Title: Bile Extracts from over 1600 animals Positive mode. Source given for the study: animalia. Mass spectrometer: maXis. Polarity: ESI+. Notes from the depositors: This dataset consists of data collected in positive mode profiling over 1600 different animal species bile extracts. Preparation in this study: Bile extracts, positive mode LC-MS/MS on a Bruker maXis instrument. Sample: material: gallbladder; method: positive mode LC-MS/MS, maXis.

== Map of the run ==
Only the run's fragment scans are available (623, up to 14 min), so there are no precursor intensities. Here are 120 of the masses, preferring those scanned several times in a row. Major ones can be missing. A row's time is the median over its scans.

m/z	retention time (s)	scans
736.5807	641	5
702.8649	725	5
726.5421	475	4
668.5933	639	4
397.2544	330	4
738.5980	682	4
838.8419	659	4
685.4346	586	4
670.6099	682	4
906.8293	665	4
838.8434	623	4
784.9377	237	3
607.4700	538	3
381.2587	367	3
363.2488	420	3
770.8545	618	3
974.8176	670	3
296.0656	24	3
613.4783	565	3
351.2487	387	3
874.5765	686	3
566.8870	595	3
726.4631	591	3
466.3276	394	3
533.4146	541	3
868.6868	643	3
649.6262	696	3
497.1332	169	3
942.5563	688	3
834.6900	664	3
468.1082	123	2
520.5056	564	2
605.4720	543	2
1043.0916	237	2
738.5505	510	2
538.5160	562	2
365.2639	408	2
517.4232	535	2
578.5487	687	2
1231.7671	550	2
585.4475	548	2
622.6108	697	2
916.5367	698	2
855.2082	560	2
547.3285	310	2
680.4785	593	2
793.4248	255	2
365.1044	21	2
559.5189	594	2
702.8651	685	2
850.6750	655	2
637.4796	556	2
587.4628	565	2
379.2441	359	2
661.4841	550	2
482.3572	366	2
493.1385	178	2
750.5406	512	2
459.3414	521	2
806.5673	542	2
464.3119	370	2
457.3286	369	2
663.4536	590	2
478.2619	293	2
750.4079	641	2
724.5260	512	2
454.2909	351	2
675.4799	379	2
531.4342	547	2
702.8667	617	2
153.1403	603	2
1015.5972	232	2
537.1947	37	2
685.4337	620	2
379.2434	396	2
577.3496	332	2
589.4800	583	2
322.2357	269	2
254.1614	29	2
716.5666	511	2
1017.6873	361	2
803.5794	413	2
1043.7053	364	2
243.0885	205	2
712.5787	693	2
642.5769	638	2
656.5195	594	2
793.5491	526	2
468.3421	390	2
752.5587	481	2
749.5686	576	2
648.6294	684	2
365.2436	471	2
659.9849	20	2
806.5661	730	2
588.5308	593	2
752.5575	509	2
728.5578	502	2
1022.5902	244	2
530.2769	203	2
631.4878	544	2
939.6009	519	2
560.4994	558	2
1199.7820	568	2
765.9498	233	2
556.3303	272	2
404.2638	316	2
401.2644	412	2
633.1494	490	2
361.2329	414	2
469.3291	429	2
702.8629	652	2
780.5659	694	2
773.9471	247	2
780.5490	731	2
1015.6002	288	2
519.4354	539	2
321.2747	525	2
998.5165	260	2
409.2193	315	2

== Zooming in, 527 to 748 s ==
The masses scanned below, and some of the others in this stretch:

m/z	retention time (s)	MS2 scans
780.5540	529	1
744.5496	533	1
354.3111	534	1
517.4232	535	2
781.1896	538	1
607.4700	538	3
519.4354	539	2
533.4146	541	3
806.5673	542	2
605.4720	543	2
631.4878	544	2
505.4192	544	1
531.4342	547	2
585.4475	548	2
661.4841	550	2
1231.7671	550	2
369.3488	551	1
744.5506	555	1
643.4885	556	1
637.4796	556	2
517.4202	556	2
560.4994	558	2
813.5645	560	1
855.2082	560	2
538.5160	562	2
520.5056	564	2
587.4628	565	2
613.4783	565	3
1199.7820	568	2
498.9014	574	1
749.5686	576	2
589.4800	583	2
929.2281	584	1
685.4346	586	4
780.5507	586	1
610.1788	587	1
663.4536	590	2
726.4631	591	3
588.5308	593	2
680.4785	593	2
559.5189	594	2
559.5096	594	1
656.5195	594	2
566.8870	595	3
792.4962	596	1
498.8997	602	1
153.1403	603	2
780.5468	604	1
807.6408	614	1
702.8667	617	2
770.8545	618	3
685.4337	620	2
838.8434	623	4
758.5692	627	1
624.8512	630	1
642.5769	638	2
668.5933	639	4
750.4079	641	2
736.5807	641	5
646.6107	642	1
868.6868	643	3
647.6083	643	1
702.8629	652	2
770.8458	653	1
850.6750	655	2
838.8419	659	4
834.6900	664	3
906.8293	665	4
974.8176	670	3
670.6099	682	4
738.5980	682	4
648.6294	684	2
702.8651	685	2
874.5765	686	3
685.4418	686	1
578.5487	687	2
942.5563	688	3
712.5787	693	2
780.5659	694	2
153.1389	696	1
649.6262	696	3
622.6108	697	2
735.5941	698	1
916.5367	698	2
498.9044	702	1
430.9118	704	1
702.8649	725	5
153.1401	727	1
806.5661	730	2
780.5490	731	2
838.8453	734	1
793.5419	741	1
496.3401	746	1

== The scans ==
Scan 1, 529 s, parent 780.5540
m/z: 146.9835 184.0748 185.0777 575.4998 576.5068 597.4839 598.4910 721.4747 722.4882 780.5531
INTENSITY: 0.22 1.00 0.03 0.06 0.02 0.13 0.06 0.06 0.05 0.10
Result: Best ion formula, uncertain: C42H80NNaO8P+. Confidence 0.62. Class: Glycerophospholipids.
Assigned peaks:
780.5531: precursor
721.4747: C39H71NaO8P+ (loss of C3H9N)
598.4910: C33H70NNaO4P+

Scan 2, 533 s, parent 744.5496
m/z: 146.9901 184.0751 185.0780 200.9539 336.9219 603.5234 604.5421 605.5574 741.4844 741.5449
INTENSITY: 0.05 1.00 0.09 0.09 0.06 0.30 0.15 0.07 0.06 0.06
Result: Ion formula C41H79NO8P+; adduct and structure open. Confidence 0.98.
Assigned peaks:
604.5421: C35H75NO4P+

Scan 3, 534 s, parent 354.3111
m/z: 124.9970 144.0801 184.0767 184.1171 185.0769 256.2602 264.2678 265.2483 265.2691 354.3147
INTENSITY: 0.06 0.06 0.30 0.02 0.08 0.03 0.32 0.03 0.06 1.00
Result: Candidate ion formulas, none certain: C20H40N3O2+, score 0.33.

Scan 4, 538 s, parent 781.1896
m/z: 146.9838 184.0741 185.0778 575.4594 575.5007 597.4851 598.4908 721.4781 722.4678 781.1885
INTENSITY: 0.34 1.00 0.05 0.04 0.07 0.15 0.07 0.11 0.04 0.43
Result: Likely siloxane background ion. This scan alone may not settle the call. Confidence 0.93.

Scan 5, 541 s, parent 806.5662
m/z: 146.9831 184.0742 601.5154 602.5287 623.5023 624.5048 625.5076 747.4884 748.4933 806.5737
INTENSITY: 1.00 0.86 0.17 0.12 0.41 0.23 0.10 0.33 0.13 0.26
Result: Best ion formula, uncertain: C44H82NNaO8P+. Confidence 0.74. Class: Glycerophospholipids.
Assigned peaks:
806.5737: precursor
146.9831: C2H5NaO4P+

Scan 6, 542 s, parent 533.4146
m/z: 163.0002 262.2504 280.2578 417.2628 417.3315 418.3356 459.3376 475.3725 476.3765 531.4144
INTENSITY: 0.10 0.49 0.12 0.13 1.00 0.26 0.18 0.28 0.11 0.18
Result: Best ion formula, uncertain: C31H58NaO5+. This scan alone may not settle the call.

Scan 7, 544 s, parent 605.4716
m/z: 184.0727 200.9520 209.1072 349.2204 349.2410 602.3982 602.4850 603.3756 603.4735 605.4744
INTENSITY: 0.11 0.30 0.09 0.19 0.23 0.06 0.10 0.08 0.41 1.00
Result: Best ion formula, uncertain: C37H65O6+. This scan alone may not settle the call.

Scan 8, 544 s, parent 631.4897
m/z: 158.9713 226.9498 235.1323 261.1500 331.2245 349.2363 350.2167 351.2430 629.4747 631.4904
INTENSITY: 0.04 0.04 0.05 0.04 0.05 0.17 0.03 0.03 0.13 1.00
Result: Best ion formula, uncertain: C39H67O6+.

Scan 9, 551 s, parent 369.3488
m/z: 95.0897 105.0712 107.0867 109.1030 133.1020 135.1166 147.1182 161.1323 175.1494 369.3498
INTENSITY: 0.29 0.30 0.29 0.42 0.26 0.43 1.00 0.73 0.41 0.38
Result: Ion formula C27H45+; adduct and structure open. Confidence 0.99. Class: Steroids and steroid derivatives.
Assigned peaks:
369.3498: precursor
175.1494: C13H19+
161.1323: C12H17+
147.1182: C11H15+
135.1166: C10H15+
133.1020: C10H13+
107.0867: C8H11+
105.0712: C8H9+

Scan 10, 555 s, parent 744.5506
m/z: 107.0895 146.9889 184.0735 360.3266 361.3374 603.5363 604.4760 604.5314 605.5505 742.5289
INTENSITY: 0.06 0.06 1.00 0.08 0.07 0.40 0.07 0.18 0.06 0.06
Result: Ion formula C41H79NO8P+; adduct and structure open. Confidence 0.96. Class: Glycerophospholipids.
Assigned peaks:
605.5505: C39H73O4+
604.5314: C38H70NO4+
603.5363: C39H71O4+
360.3266: C24H42NO+
184.0735: C5H15NO4P+

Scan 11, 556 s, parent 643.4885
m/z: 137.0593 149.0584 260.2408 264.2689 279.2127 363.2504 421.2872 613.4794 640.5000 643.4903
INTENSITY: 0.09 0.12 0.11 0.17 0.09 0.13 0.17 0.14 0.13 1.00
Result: Neutral losses: CH2O to 613.4794.

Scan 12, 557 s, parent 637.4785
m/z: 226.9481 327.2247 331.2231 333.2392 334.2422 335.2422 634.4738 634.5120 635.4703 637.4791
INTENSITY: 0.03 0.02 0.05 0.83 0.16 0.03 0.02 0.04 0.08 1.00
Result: Best ion formula, uncertain: C39H66NaO5+. Confidence 0.52.
Assigned peaks:
637.4791: precursor
333.2392: C19H34NaO3+
331.2231: C19H32NaO3+

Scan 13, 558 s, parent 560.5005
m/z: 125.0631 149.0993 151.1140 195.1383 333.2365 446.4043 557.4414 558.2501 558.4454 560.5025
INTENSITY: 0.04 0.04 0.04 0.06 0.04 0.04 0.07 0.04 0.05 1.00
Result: Best ion formula, uncertain: C36H66NO3+. This scan alone may not settle the call.

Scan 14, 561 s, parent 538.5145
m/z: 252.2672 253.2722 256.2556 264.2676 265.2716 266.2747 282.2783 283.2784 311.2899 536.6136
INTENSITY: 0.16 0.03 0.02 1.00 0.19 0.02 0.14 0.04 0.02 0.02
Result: The fragments point to ceramide: Cer 18:1;O2/16:0, C34H67NO3, [M+H]+.
Assigned peaks:
282.2783: C18H36NO+
264.2676: C18H34N+
252.2672: C17H34N+

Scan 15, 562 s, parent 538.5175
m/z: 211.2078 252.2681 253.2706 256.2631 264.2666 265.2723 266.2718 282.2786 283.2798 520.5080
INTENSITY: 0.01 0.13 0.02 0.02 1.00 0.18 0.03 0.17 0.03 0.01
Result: Lipid: Cer 18:1;O2/16:0 (C34H67NO3, [M+H]+).
Assigned peaks:
282.2786: C18H36NO+
252.2681: C17H34N+

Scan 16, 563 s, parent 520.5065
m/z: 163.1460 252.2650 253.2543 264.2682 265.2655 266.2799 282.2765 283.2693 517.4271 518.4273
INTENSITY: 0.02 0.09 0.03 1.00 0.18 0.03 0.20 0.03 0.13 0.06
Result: ceramide; Cer 18:1;O2/16:0; C34H67NO3; [M+H-H2O]+.
Assigned peaks:
264.2682: C18H34N+

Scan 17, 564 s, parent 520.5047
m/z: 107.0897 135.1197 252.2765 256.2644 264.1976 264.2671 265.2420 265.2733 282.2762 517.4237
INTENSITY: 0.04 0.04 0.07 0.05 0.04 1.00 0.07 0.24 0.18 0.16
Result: Cer 18:1;O2/16:0, C34H67NO3, [M+H-H2O]+; ceramide by its class-specific fragments.
Assigned peaks:
264.2671: C18H34N+
256.2644: C16H34NO+

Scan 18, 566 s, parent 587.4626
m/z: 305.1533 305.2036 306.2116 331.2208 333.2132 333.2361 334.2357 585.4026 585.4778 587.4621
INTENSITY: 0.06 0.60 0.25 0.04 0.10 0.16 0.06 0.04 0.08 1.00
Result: Best ion formula, uncertain: C35H64NaO5+. This scan alone may not settle the call.

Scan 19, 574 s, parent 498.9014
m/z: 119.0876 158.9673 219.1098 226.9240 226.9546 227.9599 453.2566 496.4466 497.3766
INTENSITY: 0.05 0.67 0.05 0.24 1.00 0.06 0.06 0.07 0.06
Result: Likely salt cluster ion. This scan alone may not settle the call. Confidence 0.76.

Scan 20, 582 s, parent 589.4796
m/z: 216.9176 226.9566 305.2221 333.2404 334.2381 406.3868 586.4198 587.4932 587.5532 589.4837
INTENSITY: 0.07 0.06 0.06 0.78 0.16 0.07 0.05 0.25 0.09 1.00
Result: C35H66NaO5+; most likely C35H66O5 as [M+Na]+. No structure assigned. This scan alone may not settle the call. Confidence 0.87.
Assigned peaks:
589.4837: precursor
333.2404: C19H34NaO3+

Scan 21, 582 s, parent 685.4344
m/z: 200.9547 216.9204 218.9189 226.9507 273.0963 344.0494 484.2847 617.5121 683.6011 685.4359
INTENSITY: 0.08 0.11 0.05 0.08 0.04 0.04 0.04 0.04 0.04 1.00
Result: Best ion formula, uncertain: C42H63NaO4P+. Another ion of the same compound would help confirm this.

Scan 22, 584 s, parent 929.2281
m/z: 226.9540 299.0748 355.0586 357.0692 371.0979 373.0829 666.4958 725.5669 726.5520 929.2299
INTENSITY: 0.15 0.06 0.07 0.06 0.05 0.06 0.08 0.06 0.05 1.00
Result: Likely siloxane background ion. This scan alone may not settle the call. Confidence 0.93.

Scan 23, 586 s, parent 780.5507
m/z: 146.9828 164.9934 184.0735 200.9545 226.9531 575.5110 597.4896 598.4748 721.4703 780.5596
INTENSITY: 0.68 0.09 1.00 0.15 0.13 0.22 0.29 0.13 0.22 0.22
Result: C44H79NO8P+; most likely C44H78NO8P as [M+H]+. No structure assigned. Confidence 0.79. Class: Glycerophospholipids.
Assigned peaks:
780.5596: precursor
184.0735: C5H15NO4P+

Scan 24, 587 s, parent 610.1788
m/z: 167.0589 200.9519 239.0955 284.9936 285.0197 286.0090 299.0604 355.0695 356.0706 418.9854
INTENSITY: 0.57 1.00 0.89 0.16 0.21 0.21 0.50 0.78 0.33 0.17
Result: Likely siloxane background ion. This scan alone may not settle the call. Confidence 0.93.

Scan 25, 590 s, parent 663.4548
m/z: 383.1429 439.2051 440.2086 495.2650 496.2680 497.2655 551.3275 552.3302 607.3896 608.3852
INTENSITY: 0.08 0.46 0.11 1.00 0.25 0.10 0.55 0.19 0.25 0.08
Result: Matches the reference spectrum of Tris(2,4-di-tert-butylphenyl)phosphate. Formula C42H63O4P, ion [M+H]+, structure CC(C)(C)c1ccc(OP(=O)(Oc2ccc(C(C)(C)C)cc2C(C)(C)C)Oc2ccc(C(C)(C)C)cc2C(C)(C)C)c(C(C)(C)C)c1.
Assigned peaks:
607.3896: C38H56O4P+ (loss of C4H8)
551.3275: C34H48O4P+
495.2650: C30H40O4P+
439.2051: C26H32O4P+
383.1429: C22H24O4P+

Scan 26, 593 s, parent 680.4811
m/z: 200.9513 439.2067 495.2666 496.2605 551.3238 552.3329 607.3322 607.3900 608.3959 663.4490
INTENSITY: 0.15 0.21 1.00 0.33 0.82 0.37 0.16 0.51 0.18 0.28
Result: Elutes with scan 25, and the two masses fit one molecule, C42H63O4P, as [M+H]+ there and [M+NH4]+ here. So this ion is probably C42H67NO4P+.
Assigned peaks:
607.3900: C38H56O4P+ (loss of C4H11N)
496.2605: C29H39NO4P+
495.2666: C30H40O4P+
439.2067: C26H32O4P+

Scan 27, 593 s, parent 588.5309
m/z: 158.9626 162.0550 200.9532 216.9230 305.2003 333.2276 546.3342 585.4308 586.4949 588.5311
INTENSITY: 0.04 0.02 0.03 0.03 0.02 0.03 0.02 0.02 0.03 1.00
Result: Best ion formula, uncertain: C38H70NO3+. This scan alone may not settle the call.

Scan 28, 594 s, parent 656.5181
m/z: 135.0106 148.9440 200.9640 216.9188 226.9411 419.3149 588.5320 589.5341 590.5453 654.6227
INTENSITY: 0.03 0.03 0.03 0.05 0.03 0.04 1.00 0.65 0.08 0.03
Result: Likely inorganic or metal-containing ion. Confidence 0.80.

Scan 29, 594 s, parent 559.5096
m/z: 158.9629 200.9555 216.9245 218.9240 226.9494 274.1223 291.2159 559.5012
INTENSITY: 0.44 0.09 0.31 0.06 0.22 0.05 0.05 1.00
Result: Likely inorganic or metal-containing ion. Confidence 0.80.

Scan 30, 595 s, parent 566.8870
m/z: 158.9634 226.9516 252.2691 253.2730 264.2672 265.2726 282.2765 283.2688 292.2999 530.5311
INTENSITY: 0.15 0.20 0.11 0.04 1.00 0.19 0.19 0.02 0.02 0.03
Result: Likely salt cluster ion. This scan alone may not settle the call. Confidence 0.77.

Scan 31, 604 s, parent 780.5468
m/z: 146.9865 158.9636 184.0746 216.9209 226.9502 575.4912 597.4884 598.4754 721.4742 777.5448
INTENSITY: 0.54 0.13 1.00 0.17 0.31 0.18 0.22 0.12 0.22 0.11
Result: C44H79NO8P+; most likely C44H78NO8P as [M+H]+. No structure assigned. Confidence 1.00.
Assigned peaks:
184.0746: C5H15NO4P+

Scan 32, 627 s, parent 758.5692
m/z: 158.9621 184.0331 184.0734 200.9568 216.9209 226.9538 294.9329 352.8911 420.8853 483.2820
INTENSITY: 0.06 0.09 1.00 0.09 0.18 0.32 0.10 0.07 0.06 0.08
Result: PC 34:2, C42H80NO8P, [M+H]+; phosphatidylcholine by its class-specific fragments.
Assigned peaks:
184.0734: C5H15NO4P+

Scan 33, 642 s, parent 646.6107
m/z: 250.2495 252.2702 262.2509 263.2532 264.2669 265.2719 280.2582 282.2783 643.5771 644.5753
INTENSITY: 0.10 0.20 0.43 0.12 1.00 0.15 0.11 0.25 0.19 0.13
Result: Fragments are those of a ceramide. Mass fits Cer 42:3;O2, C42H79NO3, as [M+H]+.
Assigned peaks:
282.2783: C18H36NO+
252.2702: C17H34N+

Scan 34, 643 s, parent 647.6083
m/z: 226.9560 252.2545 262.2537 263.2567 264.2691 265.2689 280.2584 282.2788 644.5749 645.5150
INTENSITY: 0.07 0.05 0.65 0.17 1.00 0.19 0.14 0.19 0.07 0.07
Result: Tentatively the lipid Cer 42:3;O2 (C42H79NO3, [M+H]+). What was isolated is the M+1 isotope of that ion. Confidence 0.69.

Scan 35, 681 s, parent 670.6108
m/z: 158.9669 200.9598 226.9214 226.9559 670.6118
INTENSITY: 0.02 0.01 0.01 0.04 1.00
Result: Ion formula C42H81NNaO3+; adduct and structure open. Another ion of the same compound would help confirm this.

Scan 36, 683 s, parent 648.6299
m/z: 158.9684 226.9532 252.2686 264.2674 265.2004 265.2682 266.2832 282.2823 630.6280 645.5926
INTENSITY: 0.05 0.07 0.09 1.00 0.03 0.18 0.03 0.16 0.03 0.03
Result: Cer 18:1;O2/24:1, C42H81NO3, [M+H]+; ceramide by its class-specific fragments.
Assigned peaks:
282.2823: C18H36NO+
264.2674: C18H34N+
252.2686: C17H34N+

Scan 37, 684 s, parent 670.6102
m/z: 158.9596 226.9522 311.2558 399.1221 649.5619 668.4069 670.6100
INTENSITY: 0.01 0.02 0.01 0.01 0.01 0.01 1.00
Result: Comes out with scan 36, and the two masses fit one molecule, C42H81NO3, as [M+H]+ there and [M+Na]+ here. Without that clue: Likely inorganic or metal-containing ion. This scan alone may not settle the call. Confidence 0.78.

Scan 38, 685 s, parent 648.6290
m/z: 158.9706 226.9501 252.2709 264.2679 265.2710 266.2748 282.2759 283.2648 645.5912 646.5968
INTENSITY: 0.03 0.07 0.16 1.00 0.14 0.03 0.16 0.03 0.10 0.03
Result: Tentatively the lipid Cer 42:2;O2 (C42H81NO3, [M+H]+). This scan alone may not settle the call. Confidence 0.70.
Assigned peaks:
264.2679: C18H34N+
252.2709: C17H34N+

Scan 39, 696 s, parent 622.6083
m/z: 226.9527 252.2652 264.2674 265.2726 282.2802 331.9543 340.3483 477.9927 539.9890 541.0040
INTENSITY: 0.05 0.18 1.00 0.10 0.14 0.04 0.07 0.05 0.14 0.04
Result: Cer 18:1;O2/22:0, C40H79NO3, [M+H]+; ceramide by its class-specific fragments.
Assigned peaks:
282.2802: C18H36NO+
264.2674: C18H34N+

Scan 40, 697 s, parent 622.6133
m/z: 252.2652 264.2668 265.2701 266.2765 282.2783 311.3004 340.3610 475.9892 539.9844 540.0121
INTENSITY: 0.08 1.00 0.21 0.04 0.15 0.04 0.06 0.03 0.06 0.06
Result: [M+H]+ of Cer 18:1;O2/22:0, C40H79NO3 (rule-based lipid annotation).
Assigned peaks:
340.3610: C22H46NO+
282.2783: C18H36NO+

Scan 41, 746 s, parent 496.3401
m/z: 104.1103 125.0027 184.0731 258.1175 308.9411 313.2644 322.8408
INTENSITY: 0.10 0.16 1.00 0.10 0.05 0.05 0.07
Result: Ion formula C24H51NO7P+; adduct and structure open. Confidence 0.99.
Assigned peaks:
184.0731: C5H15NO4P+

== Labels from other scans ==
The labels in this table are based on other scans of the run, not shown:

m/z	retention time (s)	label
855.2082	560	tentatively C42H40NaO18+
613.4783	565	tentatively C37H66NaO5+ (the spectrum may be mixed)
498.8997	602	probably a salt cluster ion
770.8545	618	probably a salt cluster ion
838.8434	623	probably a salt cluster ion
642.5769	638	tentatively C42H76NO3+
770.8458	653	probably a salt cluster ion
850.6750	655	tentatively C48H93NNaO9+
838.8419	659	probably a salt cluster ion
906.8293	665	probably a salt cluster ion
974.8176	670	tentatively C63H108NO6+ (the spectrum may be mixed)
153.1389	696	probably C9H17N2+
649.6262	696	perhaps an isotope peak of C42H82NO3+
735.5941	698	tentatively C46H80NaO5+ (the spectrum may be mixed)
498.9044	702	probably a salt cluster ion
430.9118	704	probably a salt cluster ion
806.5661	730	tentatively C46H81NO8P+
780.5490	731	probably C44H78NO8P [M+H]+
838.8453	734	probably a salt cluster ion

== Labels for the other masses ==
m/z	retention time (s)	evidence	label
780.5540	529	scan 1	tentatively C42H80NNaO8P+
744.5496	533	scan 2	C41H79NO8P+
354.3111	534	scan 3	unlabelled
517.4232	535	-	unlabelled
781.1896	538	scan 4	probably a siloxane background ion
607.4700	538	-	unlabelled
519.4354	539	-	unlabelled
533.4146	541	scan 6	tentatively C31H58NaO5+
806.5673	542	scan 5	tentatively C44H82NNaO8P+
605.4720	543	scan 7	tentatively C37H65O6+
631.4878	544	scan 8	tentatively C39H67O6+
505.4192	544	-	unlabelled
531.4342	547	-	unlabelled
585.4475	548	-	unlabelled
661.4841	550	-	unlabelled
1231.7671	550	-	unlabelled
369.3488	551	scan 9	C27H45+
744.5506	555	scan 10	C41H79NO8P+
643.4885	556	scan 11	unlabelled
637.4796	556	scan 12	tentatively C39H66NaO5+
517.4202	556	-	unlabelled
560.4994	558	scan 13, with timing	tentatively C36H66NO3+, though it may just be [M+Na]+ of the molecule that gives 538.5160 (Cer 18:1;O2/16:0)
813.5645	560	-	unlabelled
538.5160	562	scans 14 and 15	Cer 18:1;O2/16:0, C34H67NO3 [M+H]+
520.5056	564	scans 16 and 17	Cer 18:1;O2/16:0, C34H67NO3 [M+H-H2O]+
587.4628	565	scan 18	tentatively C35H64NaO5+
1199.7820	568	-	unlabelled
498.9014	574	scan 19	probably a salt cluster ion
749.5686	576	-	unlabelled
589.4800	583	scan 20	probably C35H66O5 [M+Na]+
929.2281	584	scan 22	probably a siloxane background ion
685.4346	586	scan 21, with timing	probably [M+Na]+ of the molecule that gives 663.4536 (putatively Tris(2,4-di-tert-butylphenyl)phosphate), usually a lab contaminant
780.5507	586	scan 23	probably C44H78NO8P [M+H]+
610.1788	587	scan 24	probably a siloxane background ion
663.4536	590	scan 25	putatively Tris(2,4-di-tert-butylphenyl)phosphate, C42H63O4P [M+H]+, usually a lab contaminant
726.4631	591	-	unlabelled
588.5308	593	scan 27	tentatively C38H70NO3+
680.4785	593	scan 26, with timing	probably [M+NH4]+ of the molecule that gives 663.4536 (putatively Tris(2,4-di-tert-butylphenyl)phosphate), usually a lab contaminant
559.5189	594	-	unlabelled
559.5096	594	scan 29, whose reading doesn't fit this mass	unlabelled
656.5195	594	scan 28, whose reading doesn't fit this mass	unlabelled
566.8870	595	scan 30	probably a salt cluster ion
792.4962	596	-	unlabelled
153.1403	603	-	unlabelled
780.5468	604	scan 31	probably C44H78NO8P [M+H]+
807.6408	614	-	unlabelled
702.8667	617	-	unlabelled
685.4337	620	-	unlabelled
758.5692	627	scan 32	PC 34:2, C42H80NO8P [M+H]+
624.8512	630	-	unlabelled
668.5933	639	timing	probably [M+Na]+ of the molecule that gives 646.6107 (Cer 42:3;O2)
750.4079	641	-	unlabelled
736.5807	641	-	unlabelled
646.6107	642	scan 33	Cer 42:3;O2, C42H79NO3 [M+H]+
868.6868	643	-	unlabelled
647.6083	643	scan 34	perhaps an isotope peak of C42H80NO3+
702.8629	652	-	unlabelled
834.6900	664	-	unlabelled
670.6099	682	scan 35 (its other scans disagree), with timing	probably [M+Na]+ of the molecule that gives 648.6294 (Cer 18:1;O2/24:1)
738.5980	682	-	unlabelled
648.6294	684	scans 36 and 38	Cer 18:1;O2/24:1, C42H81NO3 [M+H]+
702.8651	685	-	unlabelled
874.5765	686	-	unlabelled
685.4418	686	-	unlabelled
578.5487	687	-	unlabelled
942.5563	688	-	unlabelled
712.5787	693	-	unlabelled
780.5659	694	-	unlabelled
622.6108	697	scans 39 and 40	Cer 18:1;O2/22:0, C40H79NO3 [M+H]+
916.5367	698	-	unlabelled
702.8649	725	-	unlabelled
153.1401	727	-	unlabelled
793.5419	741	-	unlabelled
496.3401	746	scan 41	C24H51NO7P+

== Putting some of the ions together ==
- At 590 s, 3 masses probably come from one molecule, putatively Tris(2,4-di-tert-butylphenyl)phosphate (C42H63O4P), usually a lab contaminant: 663.4536 [M+H]+, 685.4346 [M+Na]+ and 680.4785 [M+NH4]+.
- At 642 s, 2 masses probably come from one molecule, Cer 42:3;O2 (C42H79NO3): 646.6107 [M+H]+ and 668.5933 [M+Na]+.
- At 684 s, 2 masses probably come from one molecule, Cer 18:1;O2/24:1 (C42H81NO3): 648.6294 [M+H]+ and 670.6099 [M+Na]+.